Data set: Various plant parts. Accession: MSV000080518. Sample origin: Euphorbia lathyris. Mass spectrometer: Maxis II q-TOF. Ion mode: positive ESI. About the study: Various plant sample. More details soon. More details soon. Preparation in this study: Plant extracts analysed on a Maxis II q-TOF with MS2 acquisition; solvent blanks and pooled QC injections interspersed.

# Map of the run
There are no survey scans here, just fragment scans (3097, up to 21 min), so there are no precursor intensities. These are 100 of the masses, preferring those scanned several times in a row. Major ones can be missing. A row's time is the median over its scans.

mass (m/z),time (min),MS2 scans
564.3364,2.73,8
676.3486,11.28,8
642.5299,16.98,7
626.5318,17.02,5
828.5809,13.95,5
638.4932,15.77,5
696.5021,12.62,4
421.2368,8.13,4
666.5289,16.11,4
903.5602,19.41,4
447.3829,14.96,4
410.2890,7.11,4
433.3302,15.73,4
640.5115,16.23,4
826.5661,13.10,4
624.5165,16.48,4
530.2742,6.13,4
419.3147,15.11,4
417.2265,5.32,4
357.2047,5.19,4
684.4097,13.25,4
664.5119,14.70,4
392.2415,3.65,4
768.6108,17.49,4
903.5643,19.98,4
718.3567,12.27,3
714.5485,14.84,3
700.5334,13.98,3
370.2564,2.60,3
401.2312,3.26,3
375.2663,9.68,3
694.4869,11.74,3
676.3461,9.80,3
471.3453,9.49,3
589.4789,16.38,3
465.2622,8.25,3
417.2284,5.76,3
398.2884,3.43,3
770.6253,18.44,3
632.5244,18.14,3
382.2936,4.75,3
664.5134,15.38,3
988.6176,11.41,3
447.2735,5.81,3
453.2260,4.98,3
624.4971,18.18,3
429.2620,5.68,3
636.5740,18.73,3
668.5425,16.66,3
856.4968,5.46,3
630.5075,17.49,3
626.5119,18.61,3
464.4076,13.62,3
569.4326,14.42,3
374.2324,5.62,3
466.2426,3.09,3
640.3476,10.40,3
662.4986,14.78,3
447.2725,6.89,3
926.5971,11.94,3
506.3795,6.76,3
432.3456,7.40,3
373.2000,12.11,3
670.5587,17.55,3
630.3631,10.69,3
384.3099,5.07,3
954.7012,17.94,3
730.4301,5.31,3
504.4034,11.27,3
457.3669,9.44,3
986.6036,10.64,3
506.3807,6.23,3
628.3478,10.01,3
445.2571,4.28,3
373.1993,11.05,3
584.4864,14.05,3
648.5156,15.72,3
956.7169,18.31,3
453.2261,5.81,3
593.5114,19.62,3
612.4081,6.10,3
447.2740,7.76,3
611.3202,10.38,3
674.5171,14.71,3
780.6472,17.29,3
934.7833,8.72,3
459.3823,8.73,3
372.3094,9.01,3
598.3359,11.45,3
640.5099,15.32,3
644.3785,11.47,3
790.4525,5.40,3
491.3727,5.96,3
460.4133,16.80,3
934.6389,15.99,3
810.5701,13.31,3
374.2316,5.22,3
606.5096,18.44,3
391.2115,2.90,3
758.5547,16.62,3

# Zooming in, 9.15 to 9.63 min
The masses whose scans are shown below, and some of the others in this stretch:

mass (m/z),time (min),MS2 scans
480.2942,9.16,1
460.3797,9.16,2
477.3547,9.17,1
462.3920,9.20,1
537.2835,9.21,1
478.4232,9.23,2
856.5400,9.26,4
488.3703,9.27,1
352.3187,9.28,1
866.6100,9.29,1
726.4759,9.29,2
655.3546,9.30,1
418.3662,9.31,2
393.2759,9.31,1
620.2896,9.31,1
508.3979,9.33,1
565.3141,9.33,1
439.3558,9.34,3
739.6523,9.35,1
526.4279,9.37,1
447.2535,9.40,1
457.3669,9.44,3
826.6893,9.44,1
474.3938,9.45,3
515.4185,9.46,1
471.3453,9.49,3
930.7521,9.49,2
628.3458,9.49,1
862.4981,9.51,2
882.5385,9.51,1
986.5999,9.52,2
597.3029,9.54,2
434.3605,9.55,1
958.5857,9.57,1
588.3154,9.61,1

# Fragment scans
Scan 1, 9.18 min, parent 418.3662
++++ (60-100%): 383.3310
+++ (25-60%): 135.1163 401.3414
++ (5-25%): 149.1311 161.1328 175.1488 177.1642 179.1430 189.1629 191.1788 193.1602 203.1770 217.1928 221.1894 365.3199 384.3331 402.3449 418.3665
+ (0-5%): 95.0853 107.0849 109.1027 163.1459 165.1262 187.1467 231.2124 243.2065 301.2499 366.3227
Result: Composition C27H48NO2+; not identified further.
Annotated peaks: 418.3665 C27H48NO2+ (precursor); 401.3414 C27H45O2+ (loss of NH3); 383.3310 C27H43O+ (loss of H2O + NH3); 365.3199 C27H41+ (loss of 2 H2O + NH3); 221.1894 C15H25O+; 217.1928 C16H25+; 203.1770 C15H23+; 191.1788 C14H23+; 189.1629 C14H21+; 179.1430 C12H19O+; 135.1163 C10H15+

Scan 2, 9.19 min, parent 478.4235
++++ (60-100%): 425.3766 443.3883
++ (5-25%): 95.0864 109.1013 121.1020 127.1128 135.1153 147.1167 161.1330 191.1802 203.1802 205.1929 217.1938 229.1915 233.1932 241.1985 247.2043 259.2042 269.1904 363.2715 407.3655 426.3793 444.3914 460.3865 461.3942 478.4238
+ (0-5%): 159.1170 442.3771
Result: [M+NH4]+ of C30H52O3; a weak lead is Cabraleadiol, CC(C)(O)C1CCC(C)(C2CCC3(C)C2CCC2C4(C)CCC(O)C(C)(C)C4CCC23C)O1 or something close to it.
Ranked candidates for C30H52O3 [M+NH4]+: Cabraleadiol, CC(C)(O)C1CCC(C)(C2CCC3(C)C2CCC2C4(C)CCC(O)C(C)(C)C4CCC23C)O1, p=0.18; C=C(CCC(O)C(C)(C)O)C1CCC2(C)C1CCC1C3(C)CCC(O)C(C)(C)C3CCC12C, p=0.04; Protopanaxadiol, CC(C)=CCCC(C)(O)C1CCC2(C)C1C(O)CC1C3(C)CCC(O)C(C)(C)C3CCC12C, p=0.03; something else, p=0.75
Annotated peaks: 478.4238 C30H56NO3+ (precursor); 461.3942 C30H53O3+ (loss of NH3); 443.3883 C30H51O2+ (loss of H2O + NH3); 425.3766 C30H49O+ (loss of 2 H2O + NH3); 407.3655 C30H47+; 259.2042 C18H27O+; 247.2043 C17H27O+; 217.1938 C16H25+; 205.1929 C15H25+; 147.1167 C11H15+; 135.1153 C10H15+; 109.1013 C8H13+

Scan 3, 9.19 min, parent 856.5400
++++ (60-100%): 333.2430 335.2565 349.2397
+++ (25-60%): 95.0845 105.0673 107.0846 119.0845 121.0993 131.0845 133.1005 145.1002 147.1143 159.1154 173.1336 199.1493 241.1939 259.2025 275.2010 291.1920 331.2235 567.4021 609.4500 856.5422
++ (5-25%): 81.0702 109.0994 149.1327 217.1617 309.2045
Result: Small ions: 159.1154 C12H15+, 145.1002 C11H13+, 131.0845 C10H11+, 119.0845 C9H11+, 107.0846 C8H11+, 95.0845 C7H11+, 81.0702 C6H9+. Formula: undetermined. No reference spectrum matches.

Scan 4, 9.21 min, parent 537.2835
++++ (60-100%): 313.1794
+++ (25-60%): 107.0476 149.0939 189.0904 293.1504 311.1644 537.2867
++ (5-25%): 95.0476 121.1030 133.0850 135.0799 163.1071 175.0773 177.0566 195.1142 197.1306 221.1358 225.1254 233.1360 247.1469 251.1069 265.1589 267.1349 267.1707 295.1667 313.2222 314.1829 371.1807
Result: Ion formula probably C32H41O7+.
Annotated peaks: 537.2867 C32H41O7+ (precursor); 371.1807 C22H27O5+; 313.1794 C20H25O3+; 311.1644 C20H23O3+; 295.1667 C20H23O2+; 293.1504 C20H21O2+; 267.1349 C18H19O2+; 265.1589 C19H21O+; 247.1469 C19H19+; 233.1360 C11H21O5+; 225.1254 C16H17O+; 197.1306 C15H17+; 189.0904 C12H13O2+; 135.0799 C9H11O+; 107.0476 C7H7O+; 95.0476 C6H7O+

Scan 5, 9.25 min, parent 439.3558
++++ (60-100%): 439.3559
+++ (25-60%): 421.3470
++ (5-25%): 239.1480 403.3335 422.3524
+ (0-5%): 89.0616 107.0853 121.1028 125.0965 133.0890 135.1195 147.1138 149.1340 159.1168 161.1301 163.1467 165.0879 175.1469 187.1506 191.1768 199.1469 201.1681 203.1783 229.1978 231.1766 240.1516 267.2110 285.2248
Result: Composition C30H47O2+; not identified further.

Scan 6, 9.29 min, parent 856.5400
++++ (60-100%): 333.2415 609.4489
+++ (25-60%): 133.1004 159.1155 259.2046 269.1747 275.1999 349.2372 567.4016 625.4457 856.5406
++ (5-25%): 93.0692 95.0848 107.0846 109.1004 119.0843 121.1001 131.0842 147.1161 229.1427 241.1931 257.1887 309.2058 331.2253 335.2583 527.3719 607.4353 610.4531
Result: Small ions: 159.1155 C12H15+, 147.1161 C11H15+, 131.0842 C10H11+, 119.0843 C9H11+, 109.1004 C8H13+, 107.0846 C8H11+, 95.0848 C7H11+, 93.0692 C7H9+. Formula: undetermined. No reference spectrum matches.

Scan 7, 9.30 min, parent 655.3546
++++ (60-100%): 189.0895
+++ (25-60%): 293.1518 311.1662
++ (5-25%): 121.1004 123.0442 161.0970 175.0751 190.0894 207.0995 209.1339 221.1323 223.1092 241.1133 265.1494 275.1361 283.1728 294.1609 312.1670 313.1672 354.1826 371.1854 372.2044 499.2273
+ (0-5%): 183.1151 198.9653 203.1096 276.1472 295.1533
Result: Small ions: 123.0442 C7H7O2+. Formula: undetermined. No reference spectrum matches.

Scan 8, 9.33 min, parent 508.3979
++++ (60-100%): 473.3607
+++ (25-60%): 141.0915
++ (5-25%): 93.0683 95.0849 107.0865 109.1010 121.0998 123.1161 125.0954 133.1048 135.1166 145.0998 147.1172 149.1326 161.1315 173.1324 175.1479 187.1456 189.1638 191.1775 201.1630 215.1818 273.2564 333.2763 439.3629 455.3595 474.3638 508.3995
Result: Ion formula probably C30H54NO5+.
Annotated peaks: 508.3995 C30H54NO5+ (precursor); 473.3607 C30H49O4+ (loss of H2O + NH3); 333.2763 C22H37O2+; 273.2564 C20H33+; 201.1630 C15H21+; 191.1775 C14H23+; 189.1638 C14H21+; 175.1479 C13H19+; 173.1324 C13H17+; 145.0998 C11H13+; 135.1166 C10H15+; 125.0954 C8H13O+; 123.1161 C9H15+; 109.1010 C8H13+; 95.0849 C7H11+; 93.0683 C7H9+

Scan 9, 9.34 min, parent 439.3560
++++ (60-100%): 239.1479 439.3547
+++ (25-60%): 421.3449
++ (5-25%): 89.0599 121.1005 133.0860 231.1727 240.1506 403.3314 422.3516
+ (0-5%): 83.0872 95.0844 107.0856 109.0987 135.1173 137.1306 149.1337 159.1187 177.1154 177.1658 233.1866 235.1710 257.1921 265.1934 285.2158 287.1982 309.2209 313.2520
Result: Ion formula probably C30H47O2+.

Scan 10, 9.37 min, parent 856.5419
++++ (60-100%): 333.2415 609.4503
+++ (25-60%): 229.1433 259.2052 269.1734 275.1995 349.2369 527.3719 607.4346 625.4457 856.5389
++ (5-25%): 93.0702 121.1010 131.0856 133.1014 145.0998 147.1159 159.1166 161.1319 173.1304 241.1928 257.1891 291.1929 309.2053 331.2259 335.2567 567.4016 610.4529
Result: Small ions: 159.1166 C12H15+, 147.1159 C11H15+, 145.0998 C11H13+, 131.0856 C10H11+, 93.0702 C7H9+. Formula: undetermined. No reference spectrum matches.

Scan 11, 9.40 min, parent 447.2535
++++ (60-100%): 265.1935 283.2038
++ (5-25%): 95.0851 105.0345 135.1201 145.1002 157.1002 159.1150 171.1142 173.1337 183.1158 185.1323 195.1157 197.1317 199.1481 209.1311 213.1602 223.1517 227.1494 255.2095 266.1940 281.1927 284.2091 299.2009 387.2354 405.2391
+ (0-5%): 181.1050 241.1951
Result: Small ions: 157.1002 C12H13+, 145.1002 C11H13+, 95.0851 C7H11+. Formula: undetermined. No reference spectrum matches.

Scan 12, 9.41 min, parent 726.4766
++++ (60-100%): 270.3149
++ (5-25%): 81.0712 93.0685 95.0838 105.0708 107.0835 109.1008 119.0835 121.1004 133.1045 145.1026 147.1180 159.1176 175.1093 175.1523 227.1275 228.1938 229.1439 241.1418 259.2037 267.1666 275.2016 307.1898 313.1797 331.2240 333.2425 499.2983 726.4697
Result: Composition C39H68NO11+; not identified further. This scan alone may not settle the call.
Annotated peaks: 726.4697 C39H68NO11+ (precursor); 331.2240 C21H31O3+; 313.1797 C20H25O3+; 307.1898 C18H27O4+; 270.3149 C18H40N+; 259.2037 C18H27O+; 241.1418 C13H21O4+; 228.1938 C13H26NO2+; 227.1275 C12H19O4+; 109.1008 C8H13+; 93.0685 C7H9+

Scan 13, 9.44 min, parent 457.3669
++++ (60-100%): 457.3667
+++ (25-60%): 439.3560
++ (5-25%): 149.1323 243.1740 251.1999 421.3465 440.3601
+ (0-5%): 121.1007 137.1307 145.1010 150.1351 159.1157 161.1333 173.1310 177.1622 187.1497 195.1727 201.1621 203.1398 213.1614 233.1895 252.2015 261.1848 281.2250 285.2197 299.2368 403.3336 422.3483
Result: Composition C30H49O3+; not identified further.
Annotated peaks: 457.3667 C30H49O3+ (precursor); 439.3560 C30H47O2+ (loss of H2O); 421.3465 C30H45O+ (loss of 2 H2O); 299.2368 C21H31O+; 281.2250 C21H29+; 261.1848 C17H25O2+; 251.1999 C16H27O2+; 243.1740 C17H23O+; 233.1895 C16H25O+; 201.1621 C15H21+; 195.1727 C13H23O+; 177.1622 C13H21+; 159.1157 C12H15+

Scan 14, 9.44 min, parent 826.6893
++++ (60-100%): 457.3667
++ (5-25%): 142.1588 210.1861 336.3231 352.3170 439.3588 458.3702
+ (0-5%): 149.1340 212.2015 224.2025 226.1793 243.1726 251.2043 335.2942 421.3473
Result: Ion formula probably C52H92NO6+.
Annotated peaks: 457.3667 C30H49O3+; 352.3170 C22H42NO2+; 336.3231 C22H42NO+; 335.2942 C22H39O2+; 142.1588 C9H20N+

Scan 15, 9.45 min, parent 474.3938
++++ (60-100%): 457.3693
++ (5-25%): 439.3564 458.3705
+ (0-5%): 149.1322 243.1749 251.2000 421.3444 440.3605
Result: Ion C30H52NO3+, likely [M+NH4]+ of C30H48O3; structure open.

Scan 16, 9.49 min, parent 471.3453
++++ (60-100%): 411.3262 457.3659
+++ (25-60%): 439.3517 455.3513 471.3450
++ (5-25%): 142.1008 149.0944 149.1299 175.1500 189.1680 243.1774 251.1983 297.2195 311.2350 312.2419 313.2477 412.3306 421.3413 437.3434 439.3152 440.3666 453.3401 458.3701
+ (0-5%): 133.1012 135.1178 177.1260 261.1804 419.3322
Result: Ion formula probably C30H47O4+.

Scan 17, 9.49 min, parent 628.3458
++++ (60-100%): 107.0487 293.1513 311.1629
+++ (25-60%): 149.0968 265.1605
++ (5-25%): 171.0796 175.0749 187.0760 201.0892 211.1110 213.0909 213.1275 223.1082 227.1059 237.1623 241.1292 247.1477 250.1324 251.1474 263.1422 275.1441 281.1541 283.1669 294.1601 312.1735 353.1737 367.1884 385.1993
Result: Ion C35H50NO9+, likely [M+NH4]+ of C35H46O9; structure open. Likely class: Prenol lipids.
Annotated peaks: 385.1993 C23H29O5+; 367.1884 C23H27O4+; 353.1737 C22H25O4+; 312.1735 C23H22N+; 311.1629 C20H23O3+; 293.1513 C20H21O2+; 283.1669 C19H23O2+; 263.1422 C19H19O+; 251.1474 C11H23O6+; 247.1477 C19H19+; 237.1623 C18H21+; 227.1059 C15H15O2+; 213.1275 C15H17O+; 213.0909 C14H13O2+; 211.1110 C15H15O+; 201.0892 C13H13O2+; 175.0749 C11H11O2+; 171.0796 C12H11O+; 107.0487 C7H7O+

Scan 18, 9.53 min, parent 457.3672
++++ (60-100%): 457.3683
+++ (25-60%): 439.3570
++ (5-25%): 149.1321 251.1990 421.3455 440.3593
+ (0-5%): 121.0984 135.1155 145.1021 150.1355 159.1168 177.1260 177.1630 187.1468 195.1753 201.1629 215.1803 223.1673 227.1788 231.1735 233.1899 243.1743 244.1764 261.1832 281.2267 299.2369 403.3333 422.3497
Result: Composition C30H49O3+; not identified further.
Annotated peaks: 457.3683 C30H49O3+ (precursor); 439.3570 C30H47O2+ (loss of H2O); 421.3455 C30H45O+ (loss of 2 H2O); 299.2369 C21H31O+; 261.1832 C17H25O2+; 251.1990 C16H27O2+; 243.1743 C17H23O+; 233.1899 C16H25O+; 201.1629 C15H21+; 177.1630 C13H21+

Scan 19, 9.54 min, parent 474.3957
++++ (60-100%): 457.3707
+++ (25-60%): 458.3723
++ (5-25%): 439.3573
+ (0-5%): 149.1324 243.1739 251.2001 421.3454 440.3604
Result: Ion C30H52NO3+, likely [M+NH4]+ of C30H48O3; structure open.

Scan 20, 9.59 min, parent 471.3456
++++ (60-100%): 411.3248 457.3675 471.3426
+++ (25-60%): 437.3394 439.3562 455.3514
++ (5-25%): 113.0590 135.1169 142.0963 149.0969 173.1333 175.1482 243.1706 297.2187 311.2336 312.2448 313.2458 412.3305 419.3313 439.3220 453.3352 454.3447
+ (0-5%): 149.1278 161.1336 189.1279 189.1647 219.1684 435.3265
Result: Ion formula probably C30H47O4+.

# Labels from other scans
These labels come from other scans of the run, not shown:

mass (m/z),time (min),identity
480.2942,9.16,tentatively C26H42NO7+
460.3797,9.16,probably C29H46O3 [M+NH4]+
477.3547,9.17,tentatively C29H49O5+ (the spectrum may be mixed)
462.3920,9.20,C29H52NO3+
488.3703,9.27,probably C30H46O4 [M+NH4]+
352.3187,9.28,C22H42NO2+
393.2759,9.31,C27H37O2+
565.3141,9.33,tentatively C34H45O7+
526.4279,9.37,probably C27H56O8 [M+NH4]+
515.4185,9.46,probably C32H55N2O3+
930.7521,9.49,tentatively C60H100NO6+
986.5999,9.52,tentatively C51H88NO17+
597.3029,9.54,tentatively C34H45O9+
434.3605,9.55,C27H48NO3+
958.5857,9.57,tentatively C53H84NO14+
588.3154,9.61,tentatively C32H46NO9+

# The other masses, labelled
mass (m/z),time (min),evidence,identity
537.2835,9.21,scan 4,tentatively C32H41O7+
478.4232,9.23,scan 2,"tentatively Cabraleadiol or an isomer, C30H52O3 [M+NH4]+"
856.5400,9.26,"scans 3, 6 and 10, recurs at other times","unlabelled (perhaps background, or a peak's tail)"
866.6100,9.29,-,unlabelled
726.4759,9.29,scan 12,probably C39H68NO11+
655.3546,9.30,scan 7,unlabelled
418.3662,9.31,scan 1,C27H48NO2+
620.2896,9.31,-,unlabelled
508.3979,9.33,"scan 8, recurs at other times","tentatively C30H54NO5+ (perhaps background, or a peak's tail)"
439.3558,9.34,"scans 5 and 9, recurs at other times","probably C30H47O2+ (perhaps background, or a peak's tail)"
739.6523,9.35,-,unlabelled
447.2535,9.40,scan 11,unlabelled
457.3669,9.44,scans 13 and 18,C30H49O3+
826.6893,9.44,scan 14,tentatively C52H92NO6+
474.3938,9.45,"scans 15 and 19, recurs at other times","probably C30H48O3 [M+NH4]+ (perhaps background, or a peak's tail)"
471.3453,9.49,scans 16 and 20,tentatively C30H47O4+
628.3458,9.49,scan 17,probably C35H46O9 [M+NH4]+
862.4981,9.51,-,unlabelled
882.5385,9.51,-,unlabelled